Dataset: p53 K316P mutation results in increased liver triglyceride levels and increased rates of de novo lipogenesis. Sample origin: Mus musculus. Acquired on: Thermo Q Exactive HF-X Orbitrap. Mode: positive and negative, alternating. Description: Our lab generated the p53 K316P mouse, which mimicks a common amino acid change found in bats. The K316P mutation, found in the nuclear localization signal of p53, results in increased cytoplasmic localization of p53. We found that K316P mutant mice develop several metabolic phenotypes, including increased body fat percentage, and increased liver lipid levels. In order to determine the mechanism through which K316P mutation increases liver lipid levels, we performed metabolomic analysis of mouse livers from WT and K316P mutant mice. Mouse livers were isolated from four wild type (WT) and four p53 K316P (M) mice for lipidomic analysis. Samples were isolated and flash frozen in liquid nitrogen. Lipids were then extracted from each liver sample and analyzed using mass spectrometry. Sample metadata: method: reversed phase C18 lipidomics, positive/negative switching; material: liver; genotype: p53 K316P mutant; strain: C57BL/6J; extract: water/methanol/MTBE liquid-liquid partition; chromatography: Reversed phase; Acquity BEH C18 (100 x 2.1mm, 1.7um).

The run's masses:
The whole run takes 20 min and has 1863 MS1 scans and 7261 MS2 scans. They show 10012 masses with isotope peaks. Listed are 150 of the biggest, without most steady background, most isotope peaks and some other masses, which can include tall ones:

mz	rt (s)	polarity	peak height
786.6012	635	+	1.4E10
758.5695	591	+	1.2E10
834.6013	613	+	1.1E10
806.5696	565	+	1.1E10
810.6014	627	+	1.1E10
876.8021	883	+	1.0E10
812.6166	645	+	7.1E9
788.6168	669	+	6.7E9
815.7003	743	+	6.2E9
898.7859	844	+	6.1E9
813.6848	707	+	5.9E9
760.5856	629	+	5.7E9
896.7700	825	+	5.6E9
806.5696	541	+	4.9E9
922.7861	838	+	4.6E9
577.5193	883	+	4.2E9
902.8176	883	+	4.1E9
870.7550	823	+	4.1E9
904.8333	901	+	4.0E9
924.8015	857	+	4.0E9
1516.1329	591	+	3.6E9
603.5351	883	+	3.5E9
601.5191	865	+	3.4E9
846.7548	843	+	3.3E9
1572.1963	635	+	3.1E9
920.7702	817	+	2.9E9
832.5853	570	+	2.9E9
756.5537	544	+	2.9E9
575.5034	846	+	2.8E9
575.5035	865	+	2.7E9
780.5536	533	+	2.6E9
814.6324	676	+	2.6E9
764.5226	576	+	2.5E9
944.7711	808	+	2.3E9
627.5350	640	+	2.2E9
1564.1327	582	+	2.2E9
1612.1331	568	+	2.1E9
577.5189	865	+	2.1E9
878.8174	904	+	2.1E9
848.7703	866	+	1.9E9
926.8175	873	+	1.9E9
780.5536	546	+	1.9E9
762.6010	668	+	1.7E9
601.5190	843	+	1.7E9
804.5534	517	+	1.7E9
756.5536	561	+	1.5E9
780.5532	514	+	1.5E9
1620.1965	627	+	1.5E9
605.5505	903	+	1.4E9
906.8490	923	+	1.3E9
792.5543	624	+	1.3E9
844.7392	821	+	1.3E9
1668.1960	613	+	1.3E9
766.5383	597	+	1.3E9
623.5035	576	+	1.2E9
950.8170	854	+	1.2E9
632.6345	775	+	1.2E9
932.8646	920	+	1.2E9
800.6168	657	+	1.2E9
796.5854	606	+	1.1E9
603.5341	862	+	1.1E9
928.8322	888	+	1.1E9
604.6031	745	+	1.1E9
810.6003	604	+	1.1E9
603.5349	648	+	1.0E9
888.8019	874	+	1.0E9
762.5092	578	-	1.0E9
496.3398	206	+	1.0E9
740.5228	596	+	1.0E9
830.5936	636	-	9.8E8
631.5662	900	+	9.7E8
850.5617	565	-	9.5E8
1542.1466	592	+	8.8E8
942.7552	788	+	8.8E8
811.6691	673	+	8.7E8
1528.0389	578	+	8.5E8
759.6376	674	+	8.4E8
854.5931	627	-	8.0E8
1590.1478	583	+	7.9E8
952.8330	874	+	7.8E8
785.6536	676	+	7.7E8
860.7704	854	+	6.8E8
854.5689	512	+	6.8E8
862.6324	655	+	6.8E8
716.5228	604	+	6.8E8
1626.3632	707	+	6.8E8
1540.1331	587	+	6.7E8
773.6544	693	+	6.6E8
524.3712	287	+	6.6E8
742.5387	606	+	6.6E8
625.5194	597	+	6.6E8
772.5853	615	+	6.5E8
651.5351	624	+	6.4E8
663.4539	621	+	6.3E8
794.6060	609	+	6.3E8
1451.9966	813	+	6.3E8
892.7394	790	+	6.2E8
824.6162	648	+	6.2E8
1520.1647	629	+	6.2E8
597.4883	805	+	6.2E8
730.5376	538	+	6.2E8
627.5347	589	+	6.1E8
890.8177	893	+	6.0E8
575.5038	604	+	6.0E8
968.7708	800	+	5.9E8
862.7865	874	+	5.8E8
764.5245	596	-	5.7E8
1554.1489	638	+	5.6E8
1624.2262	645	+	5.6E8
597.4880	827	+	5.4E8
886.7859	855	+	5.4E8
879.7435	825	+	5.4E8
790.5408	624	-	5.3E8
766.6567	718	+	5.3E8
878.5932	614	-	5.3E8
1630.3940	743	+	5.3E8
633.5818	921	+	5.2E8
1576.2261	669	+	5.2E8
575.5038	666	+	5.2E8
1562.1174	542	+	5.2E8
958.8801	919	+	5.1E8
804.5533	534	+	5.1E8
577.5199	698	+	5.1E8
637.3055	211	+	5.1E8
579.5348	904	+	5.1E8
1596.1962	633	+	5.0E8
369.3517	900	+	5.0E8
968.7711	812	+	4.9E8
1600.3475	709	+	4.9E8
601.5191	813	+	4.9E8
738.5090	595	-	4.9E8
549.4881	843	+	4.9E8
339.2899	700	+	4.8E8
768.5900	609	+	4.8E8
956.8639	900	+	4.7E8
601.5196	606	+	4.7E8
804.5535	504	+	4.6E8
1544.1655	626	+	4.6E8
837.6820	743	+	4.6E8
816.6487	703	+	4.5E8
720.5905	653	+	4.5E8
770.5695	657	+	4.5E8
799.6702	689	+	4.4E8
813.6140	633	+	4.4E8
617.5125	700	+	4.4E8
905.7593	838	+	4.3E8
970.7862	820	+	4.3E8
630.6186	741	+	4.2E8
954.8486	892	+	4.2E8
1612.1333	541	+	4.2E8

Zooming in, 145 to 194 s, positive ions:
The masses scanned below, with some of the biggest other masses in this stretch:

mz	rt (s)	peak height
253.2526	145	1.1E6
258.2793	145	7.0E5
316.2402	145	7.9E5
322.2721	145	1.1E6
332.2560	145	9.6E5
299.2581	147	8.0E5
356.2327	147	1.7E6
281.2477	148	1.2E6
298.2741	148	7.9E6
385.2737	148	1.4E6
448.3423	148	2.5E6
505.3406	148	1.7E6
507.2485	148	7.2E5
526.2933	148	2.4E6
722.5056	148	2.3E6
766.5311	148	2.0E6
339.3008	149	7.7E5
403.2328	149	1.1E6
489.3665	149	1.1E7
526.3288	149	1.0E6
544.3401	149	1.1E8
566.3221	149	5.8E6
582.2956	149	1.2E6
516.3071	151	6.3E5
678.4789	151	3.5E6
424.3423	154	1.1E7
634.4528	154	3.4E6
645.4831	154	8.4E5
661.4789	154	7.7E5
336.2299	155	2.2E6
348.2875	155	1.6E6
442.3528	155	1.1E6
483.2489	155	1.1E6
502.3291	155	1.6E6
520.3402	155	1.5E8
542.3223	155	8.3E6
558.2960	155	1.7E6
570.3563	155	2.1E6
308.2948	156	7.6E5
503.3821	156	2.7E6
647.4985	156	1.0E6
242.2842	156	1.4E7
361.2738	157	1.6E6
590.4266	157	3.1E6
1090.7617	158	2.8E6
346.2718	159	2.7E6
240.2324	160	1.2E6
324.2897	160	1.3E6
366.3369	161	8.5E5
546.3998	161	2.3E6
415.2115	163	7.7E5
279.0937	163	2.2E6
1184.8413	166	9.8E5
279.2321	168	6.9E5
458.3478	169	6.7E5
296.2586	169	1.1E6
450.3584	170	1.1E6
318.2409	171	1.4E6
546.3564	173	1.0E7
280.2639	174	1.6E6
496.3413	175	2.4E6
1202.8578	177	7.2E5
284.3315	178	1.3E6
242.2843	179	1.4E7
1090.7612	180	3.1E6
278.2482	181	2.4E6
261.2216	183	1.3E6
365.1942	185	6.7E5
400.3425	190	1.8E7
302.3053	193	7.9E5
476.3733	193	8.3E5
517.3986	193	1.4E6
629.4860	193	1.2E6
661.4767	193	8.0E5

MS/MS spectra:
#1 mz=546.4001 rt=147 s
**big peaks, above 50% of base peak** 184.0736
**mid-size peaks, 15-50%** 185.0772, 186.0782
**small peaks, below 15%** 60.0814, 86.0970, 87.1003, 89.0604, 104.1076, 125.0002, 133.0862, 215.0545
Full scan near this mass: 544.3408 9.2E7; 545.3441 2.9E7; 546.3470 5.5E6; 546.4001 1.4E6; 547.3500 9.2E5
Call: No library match. No formula scored well. Fragments with one fitting formula: 89.0604 C4H9O2+, 86.0970 C5H12N+. The spectrum may be mixed.

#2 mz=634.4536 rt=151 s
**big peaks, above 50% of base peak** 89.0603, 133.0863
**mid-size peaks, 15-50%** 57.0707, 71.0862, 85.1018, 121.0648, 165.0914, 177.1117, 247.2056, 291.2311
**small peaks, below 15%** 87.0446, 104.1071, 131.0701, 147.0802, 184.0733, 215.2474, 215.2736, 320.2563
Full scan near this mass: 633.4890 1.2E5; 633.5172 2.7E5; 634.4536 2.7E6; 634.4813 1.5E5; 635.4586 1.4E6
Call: [M+NH4]+ of C33H60O10; best candidate, uncertain: Nonoxynol-9, CCCCCCCCCc1ccc(OCCOCCOCCOCCOCCOCCOCCOCCOCCO)cc1. Estimated probability 0.52.
Structure candidates for C33H60O10 [M+NH4]+, most likely first: 0.52 Nonoxynol-9, CCCCCCCCCc1ccc(OCCOCCOCCOCCOCCOCCOCCOCCOCCO)cc1; 0.08 CCCCCCC(C)(C)c1ccc(OCCOCCOCCOCCOCCOCCOCCOCCOCCO)cc1; 0.06 CCC(C)CC(C)(CC)c1ccc(OCCOCCOCCOCCOCCOCCOCCOCCOCCO)cc1; 0.06 CCC(C)CCC(CC)c1ccc(OCCOCCOCCOCCOCCOCCOCCOCCOCCO)cc1; 0.28 something else
Annotated peaks: 57.0707: C4H9+; 71.0862: C5H11+; 85.1018: C6H13+; 87.0446: C4H7O2+; 89.0603: C4H9O2+; 121.0648: C8H9O+; 131.0701: C6H11O3+; 133.0863: C6H13O3+; 147.0802: C10H11O+; 165.0914: C10H13O2+; 247.2056: C17H27O+

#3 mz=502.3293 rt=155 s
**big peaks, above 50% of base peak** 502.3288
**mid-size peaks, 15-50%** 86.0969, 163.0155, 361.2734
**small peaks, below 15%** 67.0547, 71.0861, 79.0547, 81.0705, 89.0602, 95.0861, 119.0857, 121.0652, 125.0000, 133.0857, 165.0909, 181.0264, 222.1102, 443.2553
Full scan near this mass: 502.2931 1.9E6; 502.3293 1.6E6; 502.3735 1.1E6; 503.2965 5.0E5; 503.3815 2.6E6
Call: A weak lead: LPC 18:2, C26H50NO7P, [M+H-H2O]+. Estimated probability 0.69. The spectrum may be mixed.
Annotated peaks: 67.0547: C5H7+; 71.0861: C5H11+; 79.0547: C6H7+; 81.0705: C6H9+; 86.0969: C5H12N+; 95.0861: C7H11+; 119.0857: C9H11+; 121.0652: C8H9O+; 125.0000: C2H6O4P+; 163.0155: C5H8O4P+; 165.0909: C10H13O2+; 181.0264: C5H10O5P+; 361.2734: C23H37O3+; 443.2553: C23H40O6P+ (C3H9N lost); 502.3288: precursor

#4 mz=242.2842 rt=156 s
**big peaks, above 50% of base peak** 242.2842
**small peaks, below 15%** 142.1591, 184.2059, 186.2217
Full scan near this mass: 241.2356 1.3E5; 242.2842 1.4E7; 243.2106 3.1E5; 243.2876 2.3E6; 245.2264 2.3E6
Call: [M]+ of C16H36N; probably Tetrabutylammonium, CCCC[N+](CCCC)(CCCC)CCCC or a near isomer. Estimated probability 0.88.
Structure candidates for C16H36N [M]+, most likely first: 0.48 Tetrabutylammonium, CCCC[N+](CCCC)(CCCC)CCCC; 0.52 something else
Annotated peaks: 142.1591: C9H20N+; 184.2059: C12H26N+ (C4H10 lost); 186.2217: C12H28N+ (C4H8 lost); 242.2842: precursor

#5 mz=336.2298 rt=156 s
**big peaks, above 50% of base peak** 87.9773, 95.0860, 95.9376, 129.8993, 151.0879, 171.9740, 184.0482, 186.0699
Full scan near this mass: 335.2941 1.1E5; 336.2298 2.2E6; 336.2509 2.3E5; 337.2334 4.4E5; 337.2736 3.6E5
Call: The ion is C18H35KNO2+. Another ion of the same compound would help confirm this.

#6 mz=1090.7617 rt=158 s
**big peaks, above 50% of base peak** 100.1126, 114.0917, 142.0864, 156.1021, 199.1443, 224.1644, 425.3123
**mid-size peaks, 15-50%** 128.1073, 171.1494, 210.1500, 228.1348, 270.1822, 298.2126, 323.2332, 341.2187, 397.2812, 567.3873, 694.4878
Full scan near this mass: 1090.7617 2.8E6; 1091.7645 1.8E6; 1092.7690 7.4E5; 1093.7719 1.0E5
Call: Ion C55H100N11O11+, likely [M+H]+ of C55H99N11O11; structure open. Estimated probability 0.78.
Structure candidates for C55H99N11O11 [M+H]+, most likely first: 0.17 CCC1NC(=O)CN(C)C(=O)C(C(C)C)N(C)C(=O)C(CC(C)C)N(C)C(=O)C(CC(C)C)N(C)C(=O)C(C)NC(=O)C(C)NC(=O)C(CC(C)C)N(C)C(=O)C(C(C)C)NC(=O)C(CC(C)C)N(C)C(=O)CN(C)C1=O; 0.83 something else
Annotated peaks: 100.1126: C6H14N+; 114.0917: C6H12NO+; 128.1073: C7H14NO+; 142.0864: C7H12NO2+; 156.1021: C8H14NO2+; 171.1494: C9H19N2O+; 199.1443: C10H19N2O2+; 210.1500: C12H20NO2+; 224.1644: C13H22NO2+; 228.1348: C10H18N3O3+; 270.1822: C13H24N3O3+; 298.2126: C15H28N3O3+; 323.2332: C18H31N2O3+

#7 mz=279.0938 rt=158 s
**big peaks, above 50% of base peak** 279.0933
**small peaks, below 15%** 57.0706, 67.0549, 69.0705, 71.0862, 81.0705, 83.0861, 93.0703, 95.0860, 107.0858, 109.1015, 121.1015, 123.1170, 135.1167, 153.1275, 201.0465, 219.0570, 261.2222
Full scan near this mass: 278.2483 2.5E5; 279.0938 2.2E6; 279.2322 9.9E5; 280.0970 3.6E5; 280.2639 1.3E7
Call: The ion is C18H16OP+.

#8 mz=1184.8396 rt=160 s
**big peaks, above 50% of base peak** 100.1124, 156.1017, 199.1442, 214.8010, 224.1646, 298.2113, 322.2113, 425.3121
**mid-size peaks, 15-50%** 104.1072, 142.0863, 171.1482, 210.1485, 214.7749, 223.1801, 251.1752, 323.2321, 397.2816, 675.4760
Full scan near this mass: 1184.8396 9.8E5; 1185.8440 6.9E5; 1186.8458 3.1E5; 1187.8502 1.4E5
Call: The ion is C62H110N11O11+. Estimated probability 0.92.
Annotated peaks: 100.1124: C6H14N+; 104.1072: C5H14NO+; 142.0863: C7H12NO2+; 156.1017: C8H14NO2+; 199.1442: C10H19N2O2+; 210.1485: C10H18N4O+•; 223.1801: C11H21N5+•; 224.1646: C13H22NO2+; 298.2113: C11H24N9O+; 322.2113: C13H24N9O+; 323.2321: C14H27N8O+

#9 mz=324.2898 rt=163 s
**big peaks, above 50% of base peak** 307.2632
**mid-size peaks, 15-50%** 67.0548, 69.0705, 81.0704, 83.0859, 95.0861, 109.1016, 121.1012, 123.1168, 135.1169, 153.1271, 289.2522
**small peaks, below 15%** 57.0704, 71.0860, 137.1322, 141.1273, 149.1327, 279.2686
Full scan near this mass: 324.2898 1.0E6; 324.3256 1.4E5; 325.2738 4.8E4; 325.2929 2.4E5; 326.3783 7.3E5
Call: Ion C20H38NO2+, likely [M+NH4]+ of C20H34O2; structure open. Estimated probability 0.84.
Annotated peaks: 57.0704: C4H9+; 67.0548: C5H7+; 69.0705: C5H9+; 71.0860: C5H11+; 81.0704: C6H9+; 83.0859: C6H11+; 95.0861: C7H11+; 109.1016: C8H13+; 121.1012: C9H13+; 123.1168: C9H15+; 135.1169: C10H15+; 137.1322: C10H17+; 141.1273: C9H17O+; 149.1327: C11H17+; 153.1271: C10H17O+; 279.2686: C19H35O+ (CH3NO lost); 307.2632: C20H35O2+ (NH3 lost)

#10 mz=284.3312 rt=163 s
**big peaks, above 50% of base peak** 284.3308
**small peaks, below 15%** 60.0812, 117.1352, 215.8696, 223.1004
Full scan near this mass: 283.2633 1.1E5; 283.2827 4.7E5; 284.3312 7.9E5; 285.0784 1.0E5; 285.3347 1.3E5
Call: The ion is C19H42N+.

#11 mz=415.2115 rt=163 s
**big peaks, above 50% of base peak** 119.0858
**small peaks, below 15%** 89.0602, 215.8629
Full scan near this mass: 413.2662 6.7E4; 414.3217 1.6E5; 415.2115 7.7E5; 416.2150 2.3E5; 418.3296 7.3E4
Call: The ion is C24H31O6+. Estimated probability 0.95.
Annotated peaks: 119.0858: C9H11+

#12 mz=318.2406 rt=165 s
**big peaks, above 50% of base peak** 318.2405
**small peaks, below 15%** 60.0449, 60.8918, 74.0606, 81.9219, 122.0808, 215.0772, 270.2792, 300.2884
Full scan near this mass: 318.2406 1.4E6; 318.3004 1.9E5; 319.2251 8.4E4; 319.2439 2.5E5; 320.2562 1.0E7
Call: The ion is C18H33NNaO2+. Another ion of the same compound would help confirm this.

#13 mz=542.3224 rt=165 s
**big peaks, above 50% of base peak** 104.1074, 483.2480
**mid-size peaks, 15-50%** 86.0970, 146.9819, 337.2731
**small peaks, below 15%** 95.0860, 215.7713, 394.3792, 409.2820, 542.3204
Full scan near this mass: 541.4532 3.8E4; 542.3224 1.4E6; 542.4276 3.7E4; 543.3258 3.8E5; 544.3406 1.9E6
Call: Ion C26H50NNaO7P+, likely [M+Na]+ of C26H50NO7P; structure open. Estimated probability 0.99.
Annotated peaks: 86.0970: C5H12N+; 104.1074: C5H14NO+; 146.9819: C2H5NaO4P+; 337.2731: C19H38NaO3+; 483.2480: C23H41NaO7P+ (C3H9N lost); 542.3204: precursor

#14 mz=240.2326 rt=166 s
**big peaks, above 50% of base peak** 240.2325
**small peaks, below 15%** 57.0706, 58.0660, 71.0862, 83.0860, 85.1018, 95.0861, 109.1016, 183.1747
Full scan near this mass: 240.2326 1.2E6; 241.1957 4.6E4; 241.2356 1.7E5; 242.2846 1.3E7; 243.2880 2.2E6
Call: The ion is C15H30NO+. Estimated probability 1.00.
Annotated peaks: 57.0706: C4H9+; 58.0660: C3H8N+; 71.0862: C5H11+; 83.0860: C6H11+; 85.1018: C6H13+; 95.0861: C7H11+; 109.1016: C8H13+; 183.1747: C12H23O+ (C3H7N lost); 240.2325: precursor

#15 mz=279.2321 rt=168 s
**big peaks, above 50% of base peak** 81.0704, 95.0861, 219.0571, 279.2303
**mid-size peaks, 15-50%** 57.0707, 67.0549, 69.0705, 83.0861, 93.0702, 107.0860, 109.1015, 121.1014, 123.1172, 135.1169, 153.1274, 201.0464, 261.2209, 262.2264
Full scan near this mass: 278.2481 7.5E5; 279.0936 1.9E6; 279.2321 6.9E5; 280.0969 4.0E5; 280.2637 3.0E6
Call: The ion is C18H31O2+. Estimated probability 1.00. The spectrum may be mixed.
Annotated peaks: 57.0707: C4H9+; 67.0549: C5H7+; 69.0705: C5H9+; 81.0704: C6H9+; 83.0861: C6H11+; 93.0702: C7H9+; 95.0861: C7H11+; 107.0860: C8H11+; 109.1015: C8H13+; 121.1014: C9H13+; 123.1172: C9H15+; 135.1169: C10H15+; 153.1274: C10H17O+; 279.2303: precursor

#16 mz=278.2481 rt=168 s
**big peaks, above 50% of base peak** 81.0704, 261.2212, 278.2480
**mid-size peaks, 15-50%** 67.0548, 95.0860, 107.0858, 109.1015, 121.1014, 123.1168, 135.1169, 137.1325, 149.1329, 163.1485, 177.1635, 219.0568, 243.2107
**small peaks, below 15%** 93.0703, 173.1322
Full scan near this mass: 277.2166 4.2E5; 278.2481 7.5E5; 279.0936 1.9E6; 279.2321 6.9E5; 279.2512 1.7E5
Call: The ion is C18H32NO+. Estimated probability 0.96.
Annotated peaks: 67.0548: C5H7+; 81.0704: C6H9+; 93.0703: C7H9+; 95.0860: C7H11+; 107.0858: C8H11+; 109.1015: C8H13+; 121.1014: C9H13+; 123.1168: C9H15+; 135.1169: C10H15+; 137.1325: C10H17+; 149.1329: C11H17+; 163.1485: C12H19+; 177.1635: C13H21+; 243.2107: C18H27+ (H2O + NH3 lost); 261.2212: C18H29O+ (NH3 lost); 278.2480: precursor

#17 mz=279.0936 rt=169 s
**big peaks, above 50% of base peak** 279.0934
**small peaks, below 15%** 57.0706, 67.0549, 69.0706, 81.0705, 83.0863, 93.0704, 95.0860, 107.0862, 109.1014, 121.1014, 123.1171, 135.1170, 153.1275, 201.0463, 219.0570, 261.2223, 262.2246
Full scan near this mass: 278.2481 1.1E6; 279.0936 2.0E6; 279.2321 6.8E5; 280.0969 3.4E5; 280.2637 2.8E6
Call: The ion is C18H16OP+.

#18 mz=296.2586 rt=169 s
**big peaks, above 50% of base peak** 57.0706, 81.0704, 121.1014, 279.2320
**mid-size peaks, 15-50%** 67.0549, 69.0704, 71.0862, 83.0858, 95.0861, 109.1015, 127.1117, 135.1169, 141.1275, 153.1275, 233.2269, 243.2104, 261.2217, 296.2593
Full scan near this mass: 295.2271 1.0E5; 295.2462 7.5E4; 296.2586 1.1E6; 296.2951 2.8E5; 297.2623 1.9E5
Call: The ion is C18H34NO2+. Estimated probability 1.00.
Annotated peaks: 57.0706: C4H9+; 67.0549: C5H7+; 69.0704: C5H9+; 71.0862: C5H11+; 81.0704: C6H9+; 83.0858: C6H11+; 95.0861: C7H11+; 109.1015: C8H13+; 121.1014: C9H13+; 127.1117: C8H15O+; 135.1169: C10H15+; 141.1275: C9H17O+; 153.1275: C10H17O+; 233.2269: C17H29+ (CH5NO2 lost); 261.2217: C18H29O+ (H2O + NH3 lost); 279.2320: C18H31O2+ (NH3 lost); 296.2593: precursor

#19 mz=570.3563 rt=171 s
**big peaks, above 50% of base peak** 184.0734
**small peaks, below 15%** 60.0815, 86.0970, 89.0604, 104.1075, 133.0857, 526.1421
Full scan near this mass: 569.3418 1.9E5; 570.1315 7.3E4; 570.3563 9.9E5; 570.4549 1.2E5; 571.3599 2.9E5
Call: Lipid: LPC 22:5 (C30H52NO7P, [M+H]+).
Annotated peaks: 86.0970: C5H12N+; 104.1075: C5H14NO+; 184.0734: C5H15NO4P+

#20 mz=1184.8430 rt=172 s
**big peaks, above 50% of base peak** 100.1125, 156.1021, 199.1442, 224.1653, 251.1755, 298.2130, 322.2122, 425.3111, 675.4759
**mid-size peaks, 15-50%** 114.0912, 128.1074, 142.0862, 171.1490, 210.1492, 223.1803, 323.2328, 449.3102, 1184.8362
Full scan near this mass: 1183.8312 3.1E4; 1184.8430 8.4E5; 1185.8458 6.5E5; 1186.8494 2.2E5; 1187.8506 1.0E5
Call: [M+H]+ of C62H109N11O11; a weak lead is CC=CCC(C)C=C1C(=O)NC(CC)C(=O)N(C)CC(=O)N(C)C(CC(C)C)C(=O)NC(C(C)C)C(=O)N(C)C(CC(C)C)C(=O)NC(C)C(=O)NC(C)C(=O)N(C)C(CC(C)C)C(=O)N(C)C(CC(C)C)C(=O)N(C)C(C(C)C)C(=O)N1C or something close to it. Estimated probability 0.52.
Structure candidates, most likely first: 0.21 CC=CCC(C)C=C1C(=O)NC(CC)C(=O)N(C)CC(=O)N(C)C(CC(C)C)C(=O)NC(C(C)C)C(=O)N(C)C(CC(C)C)C(=O)NC(C)C(=O)NC(C)C(=O)N(C)C(CC(C)C)C(=O)N(C)C(CC(C)C)C(=O)N(C)C(C(C)C)C(=O)N1C as [M+H]+; 0.05 CC=CCC(C)C1CC(C)C2C(=O)N(C)C1C(=O)NC(CC)C(=O)N(C)CC(=O)N(C)C(CC(C)C)C(=O)NC(C(C)C)C(=O)N(C)C(CC(C)C)C(=O)NC(C)C(=O)NC(C)C(=O)N(C)C(CC(C)C)C(=O)N(C)C(CC(C)C)C(=O)N2C as [M+H]+; 0.03 Isocyclosporin A, CC=CCC(C)C1OC(=O)C(C(C)C)N(C)C(=O)C(CC(C)C)N(C)C(=O)C(CC(C)C)N(C)C(=O)C(C)NC(=O)C(C)NC(=O)C(CC(C)C)N(C)C(=O)C(C(C)C)NC(=O)C(CC(C)C)N(C)C(=O)CN(C)C(=O)C(CC)NC(=O)C1NC as [M+H-H2O]+; 0.71 something else
Annotated peaks: 100.1125: C6H14N+; 114.0912: C6H12NO+; 128.1074: C7H14NO+; 142.0862: C7H12NO2+; 156.1021: C8H14NO2+; 171.1490: C9H19N2O+; 199.1442: C10H19N2O2+; 210.1492: C12H20NO2+; 223.1803: C11H21N5+•; 224.1653: C13H22NO2+; 251.1755: C14H23N2O2+; 298.2130: C15H28N3O3+; 1184.8362: precursor

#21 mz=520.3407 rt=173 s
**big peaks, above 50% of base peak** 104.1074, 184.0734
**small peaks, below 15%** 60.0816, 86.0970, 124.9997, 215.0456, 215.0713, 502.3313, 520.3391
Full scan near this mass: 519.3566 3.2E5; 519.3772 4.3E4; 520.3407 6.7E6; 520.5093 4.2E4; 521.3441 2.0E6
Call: Elutes with scan 13, and together they fit one molecule, C26H50NO7P, as [M+Na]+ there and [M+H]+ here. Lipid: LPC 18:2 (C26H50NO7P, [M+H]+). Double-bond position and branching are not determined.
Annotated peaks: 86.0970: C5H12N+; 104.1074: C5H14NO+; 184.0734: C5H15NO4P+; 502.3313: C26H49NO6P+ (H2O lost); 520.3391: precursor

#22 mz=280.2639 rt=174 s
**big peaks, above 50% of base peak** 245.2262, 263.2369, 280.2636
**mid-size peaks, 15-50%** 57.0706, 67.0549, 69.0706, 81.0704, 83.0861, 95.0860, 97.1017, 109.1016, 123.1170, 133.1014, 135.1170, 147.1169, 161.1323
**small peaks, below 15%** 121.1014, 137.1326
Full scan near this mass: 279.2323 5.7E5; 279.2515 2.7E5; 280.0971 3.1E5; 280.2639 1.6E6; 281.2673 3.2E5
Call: The ion is C18H34NO+. Estimated probability 1.00.
Annotated peaks: 57.0706: C4H9+; 67.0549: C5H7+; 69.0706: C5H9+; 81.0704: C6H9+; 83.0861: C6H11+; 95.0860: C7H11+; 97.1017: C7H13+; 109.1016: C8H13+; 121.1014: C9H13+; 123.1170: C9H15+; 133.1014: C10H13+; 135.1170: C10H15+; 137.1326: C10H17+; 147.1169: C11H15+; 245.2262: C18H29+ (H2O + NH3 lost); 263.2369: C18H31O+ (NH3 lost); 280.2636: precursor

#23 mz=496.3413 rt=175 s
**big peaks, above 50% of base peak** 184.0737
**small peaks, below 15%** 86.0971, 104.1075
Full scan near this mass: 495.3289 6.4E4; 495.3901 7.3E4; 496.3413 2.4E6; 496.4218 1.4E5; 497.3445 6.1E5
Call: lysophosphatidylcholine; LPC 16:0; C24H50NO7P; [M+H]+. Branching and the place of the chain on the backbone are not determined.
Annotated peaks: 86.0971: C5H12N+; 184.0737: C5H15NO4P+

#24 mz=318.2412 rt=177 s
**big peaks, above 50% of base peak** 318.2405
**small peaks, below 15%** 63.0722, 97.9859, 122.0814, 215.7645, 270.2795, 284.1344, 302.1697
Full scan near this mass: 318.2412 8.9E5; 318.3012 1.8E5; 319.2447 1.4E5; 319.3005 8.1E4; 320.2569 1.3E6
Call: The ion is C18H33NNaO2+. Another ion of the same compound would help confirm this.

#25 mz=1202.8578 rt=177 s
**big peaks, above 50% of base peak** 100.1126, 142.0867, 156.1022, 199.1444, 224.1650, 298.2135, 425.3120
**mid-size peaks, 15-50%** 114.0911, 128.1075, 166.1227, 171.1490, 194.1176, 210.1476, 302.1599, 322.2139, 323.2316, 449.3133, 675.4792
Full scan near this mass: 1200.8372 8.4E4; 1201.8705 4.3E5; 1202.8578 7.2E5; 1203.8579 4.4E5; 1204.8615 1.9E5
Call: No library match. No formula scored well. Fragments with one fitting formula: 156.1022 C8H14NO2+, 142.0867 C7H12NO2+, 128.1075 C7H14NO+, 100.1126 C6H14N+.

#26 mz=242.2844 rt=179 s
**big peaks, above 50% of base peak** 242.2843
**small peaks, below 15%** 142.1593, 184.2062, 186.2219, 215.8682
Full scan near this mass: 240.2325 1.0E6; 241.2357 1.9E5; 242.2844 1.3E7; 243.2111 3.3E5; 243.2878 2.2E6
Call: [M]+ of C16H36N; probably Tetrabutylammonium, CCCC[N+](CCCC)(CCCC)CCCC or a near isomer. Estimated probability 0.88. Class: Organonitrogen compounds.
Structure candidates for C16H36N [M]+, most likely first: 0.48 Tetrabutylammonium, CCCC[N+](CCCC)(CCCC)CCCC; 0.52 something else
Annotated peaks: 142.1593: C9H20N+; 184.2062: C12H26N+ (C4H10 lost); 186.2219: C12H28N+ (C4H8 lost); 242.2843: precursor

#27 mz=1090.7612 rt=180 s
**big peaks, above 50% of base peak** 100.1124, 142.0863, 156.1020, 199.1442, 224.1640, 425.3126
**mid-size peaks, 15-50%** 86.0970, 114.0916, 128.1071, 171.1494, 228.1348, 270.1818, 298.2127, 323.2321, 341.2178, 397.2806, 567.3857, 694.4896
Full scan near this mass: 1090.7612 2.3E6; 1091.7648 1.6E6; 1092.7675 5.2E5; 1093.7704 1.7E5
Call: Ion C55H100N11O11+, likely [M+H]+ of C55H99N11O11; structure open. Estimated probability 0.78.
Structure candidates for C55H99N11O11 [M+H]+, most likely first: 0.17 CCC1NC(=O)CN(C)C(=O)C(C(C)C)N(C)C(=O)C(CC(C)C)N(C)C(=O)C(CC(C)C)N(C)C(=O)C(C)NC(=O)C(C)NC(=O)C(CC(C)C)N(C)C(=O)C(C(C)C)NC(=O)C(CC(C)C)N(C)C(=O)CN(C)C1=O; 0.83 something else
Annotated peaks: 86.0970: C5H12N+; 100.1124: C6H14N+; 114.0916: C6H12NO+; 128.1071: C7H14NO+; 142.0863: C7H12NO2+; 156.1020: C8H14NO2+; 171.1494: C9H19N2O+; 199.1442: C10H19N2O2+; 224.1640: C11H20N4O+•; 228.1348: C10H18N3O3+; 270.1818: C13H24N3O3+; 298.2127: C15H28N3O3+; 323.2321: C14H27N8O+

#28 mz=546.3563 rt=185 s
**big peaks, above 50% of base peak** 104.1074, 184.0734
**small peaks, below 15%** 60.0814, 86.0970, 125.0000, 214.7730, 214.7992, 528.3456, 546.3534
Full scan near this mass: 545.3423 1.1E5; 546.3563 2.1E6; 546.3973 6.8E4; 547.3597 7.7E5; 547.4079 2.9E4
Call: Level 3: LPC 20:3 | C28H52NO7P | [M+H]+.
Annotated peaks: 86.0970: C5H12N+; 104.1074: C5H14NO+; 184.0734: C5H15NO4P+; 528.3456: C28H51NO6P+ (H2O lost); 546.3534: precursor

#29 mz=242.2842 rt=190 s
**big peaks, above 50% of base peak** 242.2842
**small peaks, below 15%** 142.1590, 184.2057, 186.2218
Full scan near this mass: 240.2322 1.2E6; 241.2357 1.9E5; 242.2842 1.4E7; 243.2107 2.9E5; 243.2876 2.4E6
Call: [M]+ of C16H36N; probably Tetrabutylammonium, CCCC[N+](CCCC)(CCCC)CCCC or a near isomer. Estimated probability 0.88.
Structure candidates for C16H36N [M]+, most likely first: 0.48 Tetrabutylammonium, CCCC[N+](CCCC)(CCCC)CCCC; 0.52 something else
Annotated peaks: 142.1590: C9H20N+; 184.2057: C12H26N+ (C4H10 lost); 186.2218: C12H28N+ (C4H8 lost); 242.2842: precursor

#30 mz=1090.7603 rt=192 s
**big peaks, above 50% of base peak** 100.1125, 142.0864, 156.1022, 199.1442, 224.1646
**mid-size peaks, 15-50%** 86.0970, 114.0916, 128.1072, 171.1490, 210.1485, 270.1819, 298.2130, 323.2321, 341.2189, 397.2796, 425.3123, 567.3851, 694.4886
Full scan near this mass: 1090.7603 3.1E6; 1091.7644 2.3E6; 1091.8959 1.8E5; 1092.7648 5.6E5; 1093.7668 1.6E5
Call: Ion C55H100N11O11+, likely [M+H]+ of C55H99N11O11; structure open. Estimated probability 0.78.
Structure candidates for C55H99N11O11 [M+H]+, most likely first: 0.17 CCC1NC(=O)CN(C)C(=O)C(C(C)C)N(C)C(=O)C(CC(C)C)N(C)C(=O)C(CC(C)C)N(C)C(=O)C(C)NC(=O)C(C)NC(=O)C(CC(C)C)N(C)C(=O)C(C(C)C)NC(=O)C(CC(C)C)N(C)C(=O)CN(C)C1=O; 0.83 something else
Annotated peaks: 86.0970: C5H12N+; 100.1125: C6H14N+; 114.0916: C6H12NO+; 128.1072: C7H14NO+; 142.0864: C7H12NO2+; 156.1022: C8H14NO2+; 171.1490: C9H19N2O+; 199.1442: C10H19N2O2+; 210.1485: C10H18N4O+•; 224.1646: C13H22NO2+; 270.1819: C13H24N3O3+; 298.2130: C15H28N3O3+; 323.2321: C14H27N8O+

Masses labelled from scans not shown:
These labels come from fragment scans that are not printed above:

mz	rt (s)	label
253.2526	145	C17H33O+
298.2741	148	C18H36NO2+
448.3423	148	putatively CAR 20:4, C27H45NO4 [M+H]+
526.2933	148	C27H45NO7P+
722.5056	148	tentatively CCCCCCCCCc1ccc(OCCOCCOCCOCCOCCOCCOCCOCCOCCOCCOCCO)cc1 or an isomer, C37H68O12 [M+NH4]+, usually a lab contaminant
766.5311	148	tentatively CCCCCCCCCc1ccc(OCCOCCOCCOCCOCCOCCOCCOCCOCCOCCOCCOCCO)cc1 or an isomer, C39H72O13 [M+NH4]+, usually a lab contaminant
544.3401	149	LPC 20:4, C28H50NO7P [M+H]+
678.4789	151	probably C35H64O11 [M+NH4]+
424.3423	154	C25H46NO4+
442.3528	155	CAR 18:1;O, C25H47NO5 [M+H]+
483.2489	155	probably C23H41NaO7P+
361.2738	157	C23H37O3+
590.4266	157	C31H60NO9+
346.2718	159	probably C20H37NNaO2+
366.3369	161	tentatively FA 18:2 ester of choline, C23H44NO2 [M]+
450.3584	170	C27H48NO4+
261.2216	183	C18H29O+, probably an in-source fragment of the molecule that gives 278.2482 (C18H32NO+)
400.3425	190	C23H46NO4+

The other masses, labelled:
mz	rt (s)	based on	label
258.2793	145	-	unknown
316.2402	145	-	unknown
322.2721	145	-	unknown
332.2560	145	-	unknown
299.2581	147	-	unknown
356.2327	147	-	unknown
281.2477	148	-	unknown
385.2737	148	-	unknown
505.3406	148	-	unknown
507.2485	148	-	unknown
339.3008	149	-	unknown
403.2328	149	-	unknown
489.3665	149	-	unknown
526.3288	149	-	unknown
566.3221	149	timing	probably [M+Na]+ of the molecule that gives 544.3401 (LPC 20:4)
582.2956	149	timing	probably [M+K]+ of the molecule that gives 544.3401 (LPC 20:4)
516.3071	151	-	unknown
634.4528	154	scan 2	tentatively Nonoxynol-9, C33H60O10 [M+NH4]+, usually a lab contaminant
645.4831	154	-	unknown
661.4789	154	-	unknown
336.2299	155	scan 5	probably C18H35KNO2+
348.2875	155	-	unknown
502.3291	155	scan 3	tentatively LPC 18:2, C26H50NO7P [M+H-H2O]+ (the spectrum may be mixed)
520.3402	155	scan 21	LPC 18:2, C26H50NO7P [M+H]+
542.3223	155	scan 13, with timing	probably [M+Na]+ of the molecule that gives 520.3402 (LPC 18:2)
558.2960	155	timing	probably [M+K]+ of the molecule that gives 520.3402 (LPC 18:2)
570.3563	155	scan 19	LPC 22:5, C30H52NO7P [M+H]+
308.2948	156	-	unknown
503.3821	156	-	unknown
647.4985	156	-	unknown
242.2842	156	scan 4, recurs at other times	likely Tetrabutylammonium or an isomer, C16H36N [M]+, usually a lab contaminant (perhaps background, or a peak's tail)
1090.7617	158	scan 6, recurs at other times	probably C55H99N11O11 [M+H]+ (perhaps background, or a peak's tail)
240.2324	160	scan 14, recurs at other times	C15H30NO+ (perhaps background, or a peak's tail)
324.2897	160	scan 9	probably C20H34O2 [M+NH4]+
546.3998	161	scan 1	unknown
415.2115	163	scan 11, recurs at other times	C24H31O6+ (perhaps background, or a peak's tail)
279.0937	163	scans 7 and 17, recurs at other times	probably C18H16OP+ (perhaps background, or a peak's tail)
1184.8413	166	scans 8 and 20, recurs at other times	tentatively CC=CCC(C)C=C1C(=O)NC(CC)C(=O)N(C)CC(=O)N(C)C(CC(C)C)C(=O)NC(C(C)C)C(=O)N(C)C(CC(C)C)C(=O)NC(C)C(=O)NC(C)C(=O)N(C)C(CC(C)C)C(=O)N(C)C(CC(C)C)C(=O)N(C)C(C(C)C)C(=O)N1C or an isomer, C62H109N11O11 [M+H]+ (perhaps background, or a peak's tail)
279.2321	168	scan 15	C18H31O2+ (the spectrum may be mixed)
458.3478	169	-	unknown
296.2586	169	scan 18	C18H34NO2+
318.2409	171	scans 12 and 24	probably C18H33NNaO2+
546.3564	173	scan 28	LPC 20:3, C28H52NO7P [M+H]+
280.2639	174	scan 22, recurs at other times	C18H34NO+ (perhaps background, or a peak's tail)
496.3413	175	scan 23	LPC 16:0, C24H50NO7P [M+H]+
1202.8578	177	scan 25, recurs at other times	unknown (perhaps background, or a peak's tail)
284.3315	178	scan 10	probably C19H42N+
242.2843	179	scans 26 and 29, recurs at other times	likely Tetrabutylammonium or an isomer, C16H36N [M]+, usually a lab contaminant (perhaps background, or a peak's tail)
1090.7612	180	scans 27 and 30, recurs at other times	probably C55H99N11O11 [M+H]+ (perhaps background, or a peak's tail)
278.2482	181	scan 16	C18H32NO+
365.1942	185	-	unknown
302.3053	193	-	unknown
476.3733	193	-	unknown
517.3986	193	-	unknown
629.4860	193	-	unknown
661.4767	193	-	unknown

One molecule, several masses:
- At 149 s, 3 masses probably come from one molecule, LPC 20:4 (C28H50NO7P): 544.3401 [M+H]+, 566.3221 [M+Na]+ and 582.2956 [M+K]+.
- At 155 s, 3 masses probably come from one molecule, LPC 18:2 (C26H50NO7P): 520.3402 [M+H]+, 542.3223 [M+Na]+ and 558.2960 [M+K]+.